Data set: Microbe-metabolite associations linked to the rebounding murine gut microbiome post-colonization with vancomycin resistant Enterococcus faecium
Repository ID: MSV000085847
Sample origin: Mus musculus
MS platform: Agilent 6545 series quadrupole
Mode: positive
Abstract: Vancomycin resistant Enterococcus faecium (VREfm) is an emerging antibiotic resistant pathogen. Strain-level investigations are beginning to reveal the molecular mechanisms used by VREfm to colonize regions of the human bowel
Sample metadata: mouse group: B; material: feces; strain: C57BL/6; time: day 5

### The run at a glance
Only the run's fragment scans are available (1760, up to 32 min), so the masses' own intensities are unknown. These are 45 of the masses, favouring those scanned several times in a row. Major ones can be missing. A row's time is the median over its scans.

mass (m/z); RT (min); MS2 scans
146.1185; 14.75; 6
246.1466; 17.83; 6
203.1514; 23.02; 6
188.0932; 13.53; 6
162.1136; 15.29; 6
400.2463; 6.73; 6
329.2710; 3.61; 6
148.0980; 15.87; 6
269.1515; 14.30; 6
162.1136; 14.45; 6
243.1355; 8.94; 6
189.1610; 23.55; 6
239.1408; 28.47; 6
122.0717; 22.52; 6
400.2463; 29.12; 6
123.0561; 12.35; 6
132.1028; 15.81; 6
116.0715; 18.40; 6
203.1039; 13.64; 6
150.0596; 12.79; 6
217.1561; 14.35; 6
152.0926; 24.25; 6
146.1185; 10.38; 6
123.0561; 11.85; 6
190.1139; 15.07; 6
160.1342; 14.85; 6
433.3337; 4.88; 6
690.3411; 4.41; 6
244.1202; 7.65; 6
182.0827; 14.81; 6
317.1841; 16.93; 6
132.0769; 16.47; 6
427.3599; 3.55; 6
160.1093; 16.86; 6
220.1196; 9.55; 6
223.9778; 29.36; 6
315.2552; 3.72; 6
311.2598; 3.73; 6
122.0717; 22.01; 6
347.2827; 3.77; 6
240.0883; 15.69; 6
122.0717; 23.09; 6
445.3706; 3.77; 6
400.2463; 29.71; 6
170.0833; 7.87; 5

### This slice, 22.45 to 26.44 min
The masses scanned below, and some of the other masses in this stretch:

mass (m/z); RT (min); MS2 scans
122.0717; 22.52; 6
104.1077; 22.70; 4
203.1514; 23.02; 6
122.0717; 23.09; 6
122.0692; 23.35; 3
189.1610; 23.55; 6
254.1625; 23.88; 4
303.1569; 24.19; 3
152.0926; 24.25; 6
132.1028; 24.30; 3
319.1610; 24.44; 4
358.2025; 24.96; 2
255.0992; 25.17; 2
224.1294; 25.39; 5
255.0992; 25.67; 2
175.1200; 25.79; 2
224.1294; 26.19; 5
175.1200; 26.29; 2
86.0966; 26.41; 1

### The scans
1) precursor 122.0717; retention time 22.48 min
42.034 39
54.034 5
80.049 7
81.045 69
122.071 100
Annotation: Ion formula C6H8N3+; adduct and structure open.
Peak assignments:
- 122.071 = C6H8N3+ precursor
- 81.045 = C4H5N2+ (loss of C2H3N)
- 80.049 = C5H6N+ (loss of CH2N2)
- 54.034 = C3H4N+ (loss of C3H4N2)
- 42.034 = C2H4N+ (loss of C4H4N2)

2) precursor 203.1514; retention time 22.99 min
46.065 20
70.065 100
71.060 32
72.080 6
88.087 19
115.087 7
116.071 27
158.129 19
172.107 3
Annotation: Likely formula C8H18N4O2 ([M+H]+, ion C8H19N4O2+). Class: Carboxylic acids and derivatives.
Peak assignments:
- 158.129 = C7H16N3O+ (loss of CH3NO)
- 116.071 = C5H10NO2+ (loss of C3H9N3)
- 115.087 = C5H11N2O+ (loss of C3H8N2O)
- 88.087 = C3H10N3+ (loss of C5H9NO2)
- 72.080 = C4H10N+ (loss of C4H9N3O2)
- 71.060 = C3H7N2+ (loss of C5H12N2O2)
- 70.065 = C4H8N+ (loss of C4H11N3O2)
- 46.065 = C2H8N+ (loss of C6H11N3O2)

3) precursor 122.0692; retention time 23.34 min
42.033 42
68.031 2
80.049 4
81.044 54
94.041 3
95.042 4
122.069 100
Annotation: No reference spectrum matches. Formula: undetermined. By mass alone: 81.044 C4H5N2+, 42.033 C2H4N+.

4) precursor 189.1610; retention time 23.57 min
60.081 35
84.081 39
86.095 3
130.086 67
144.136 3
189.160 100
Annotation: Ion formula C9H21N2O2+; adduct and structure open. Class: Carboxylic acids and derivatives.
Peak assignments:
- 189.160 = C9H21N2O2+ precursor
- 130.086 = C6H12NO2+ (loss of C3H9N)
- 84.081 = C5H10N+ (loss of C4H11NO2)
- 60.081 = C3H10N+ (loss of C6H11NO2)

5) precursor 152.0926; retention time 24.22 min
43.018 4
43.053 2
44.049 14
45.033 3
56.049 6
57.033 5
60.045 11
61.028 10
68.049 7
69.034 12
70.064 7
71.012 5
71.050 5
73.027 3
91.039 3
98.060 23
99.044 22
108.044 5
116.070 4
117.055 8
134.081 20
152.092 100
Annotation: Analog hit: Kanosamine | NC(C(O)C=O)C(O)C(O)CO | [M+H]+ | delta -27.9949 | -CO. (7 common, 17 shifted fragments) So [M+H]+ of C5H13NO4. The formula is firmer than the structure.
Peak assignments:
- 152.092 = C5H14NO4+ precursor
- 134.081 = C5H12NO3+ (loss of H2O)
- 117.055 = C5H9O3+ (loss of H2O + NH3)
- 116.070 = C5H10NO2+ (loss of 2 H2O)
- 99.044 = C5H7O2+ (loss of 2 H2O + NH3)
- 98.060 = C5H8NO+ (loss of 3 H2O)
- 73.027 = C3H5O2+
- 71.050 = C4H7O+
- 70.064 = C4H8N+
- 69.034 = C4H5O+
- 68.049 = C4H6N+
- 61.028 = C2H5O2+ (loss of C3H9NO2)
- 60.045 = C2H6NO+ (loss of C3H8O3)
- 57.033 = C3H5O+
- 56.049 = C3H6N+
- 45.033 = C2H5O+ (loss of C3H9NO3)
- 44.049 = C2H6N+ (loss of C3H8O4)

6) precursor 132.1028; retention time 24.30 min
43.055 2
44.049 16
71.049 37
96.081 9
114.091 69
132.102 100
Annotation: Likely formula C6H13NO2 ([M+H]+, ion C6H14NO2+).
Peak assignments:
- 132.102 = C6H14NO2+ precursor
- 114.091 = C6H12NO+ (loss of H2O)
- 96.081 = C6H10N+ (loss of 2 H2O)
- 71.049 = C4H7O+ (loss of C2H7NO)
- 44.049 = C2H6N+ (loss of C4H8O2)
Chance of each structure for C6H13NO2 [M+H]+:
- 2-methylpiperidine-3,4-diol, CC1NCCC(O)C1O, p=0.10
- 1-methylpiperidine-3,4-diol, CN1CCC(O)C(O)C1, p=0.05
- 1,3-dimethylpyrrolidine-3,4-diol, CN1CC(O)C(C)(O)C1, p=0.03
- other, p=0.82

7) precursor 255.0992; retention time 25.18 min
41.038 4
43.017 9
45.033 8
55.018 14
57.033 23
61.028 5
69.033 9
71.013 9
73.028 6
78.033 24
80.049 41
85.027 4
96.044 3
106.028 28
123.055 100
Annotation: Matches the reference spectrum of Nicotinamide riboside. Formula C11H15N2O5, ion [M]+, structure NC(=O)c1ccc[n+](C2OC(CO)C(O)C2O)c1. Class: Organic oxygen compounds / Organooxygen compounds.
Peak assignments:
- 123.055 = C6H7N2O+ (loss of C5H8O4)
- 106.028 = C6H4NO+ (loss of C5H11NO4)
- 96.044 = C5H6NO+ (loss of C6H9NO4)
- 80.049 = C5H6N+ (loss of C6H9NO5)
- 78.033 = C5H4N+ (loss of C6H11NO5)
- 73.028 = C3H5O2+ (loss of C8H10N2O3)
- 71.013 = C3H3O2+ (loss of C8H12N2O3)
- 69.033 = C4H5O+ (loss of C7H10N2O4)
- 61.028 = C2H5O2+ (loss of C9H10N2O3)
- 57.033 = C3H5O+ (loss of C8H10N2O4)
- 55.018 = C3H3O+

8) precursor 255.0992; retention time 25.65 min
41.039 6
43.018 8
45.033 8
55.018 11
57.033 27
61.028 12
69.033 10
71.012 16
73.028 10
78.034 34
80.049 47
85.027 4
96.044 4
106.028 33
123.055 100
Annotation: Putatively Nicotinamide riboside (C11H15N2O5, [M]+): NC(=O)c1ccc[n+](C2OC(CO)C(O)C2O)c1 No standard was run, so an isomer is possible. Class: Organic oxygen compounds / Organooxygen compounds.
Peak assignments:
- 123.055 = C6H7N2O+ (loss of C5H8O4)
- 106.028 = C6H4NO+ (loss of C5H11NO4)
- 96.044 = C5H6NO+ (loss of C6H9NO4)
- 80.049 = C5H6N+ (loss of C6H9NO5)
- 78.034 = C5H4N+ (loss of C6H11NO5)
- 73.028 = C3H5O2+ (loss of C8H10N2O3)
- 71.012 = C3H3O2+ (loss of C8H12N2O3)
- 69.033 = C4H5O+ (loss of C7H10N2O4)
- 61.028 = C2H5O2+ (loss of C9H10N2O3)
- 57.033 = C3H5O+ (loss of C8H10N2O4)
- 55.018 = C3H3O+

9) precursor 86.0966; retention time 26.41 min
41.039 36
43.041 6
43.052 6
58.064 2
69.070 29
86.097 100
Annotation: Ion formula C5H12N+; adduct and structure open.
Peak assignments:
- 86.097 = C5H12N+ precursor
- 69.070 = C5H9+ (loss of NH3)
- 41.039 = C3H5+ (loss of C2H7N)

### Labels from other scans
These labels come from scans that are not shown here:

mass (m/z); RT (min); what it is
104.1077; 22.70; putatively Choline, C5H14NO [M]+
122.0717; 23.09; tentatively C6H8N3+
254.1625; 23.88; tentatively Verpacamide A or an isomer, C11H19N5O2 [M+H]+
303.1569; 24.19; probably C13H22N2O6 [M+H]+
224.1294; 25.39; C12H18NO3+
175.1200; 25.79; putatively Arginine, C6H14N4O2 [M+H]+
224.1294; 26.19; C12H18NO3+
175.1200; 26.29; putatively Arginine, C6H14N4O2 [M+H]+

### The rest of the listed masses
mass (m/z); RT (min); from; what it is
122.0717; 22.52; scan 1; C6H8N3+
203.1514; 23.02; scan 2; probably C8H18N4O2 [M+H]+
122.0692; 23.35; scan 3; unknown
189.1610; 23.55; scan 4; C9H21N2O2+
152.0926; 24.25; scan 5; probably C5H13NO4 [M+H]+
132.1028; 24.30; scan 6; probably C6H13NO2 [M+H]+
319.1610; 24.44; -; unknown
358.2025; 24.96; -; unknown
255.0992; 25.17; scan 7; putatively Nicotinamide riboside, C11H15N2O5 [M]+
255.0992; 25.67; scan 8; putatively Nicotinamide riboside, C11H15N2O5 [M]+
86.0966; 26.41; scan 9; C5H12N+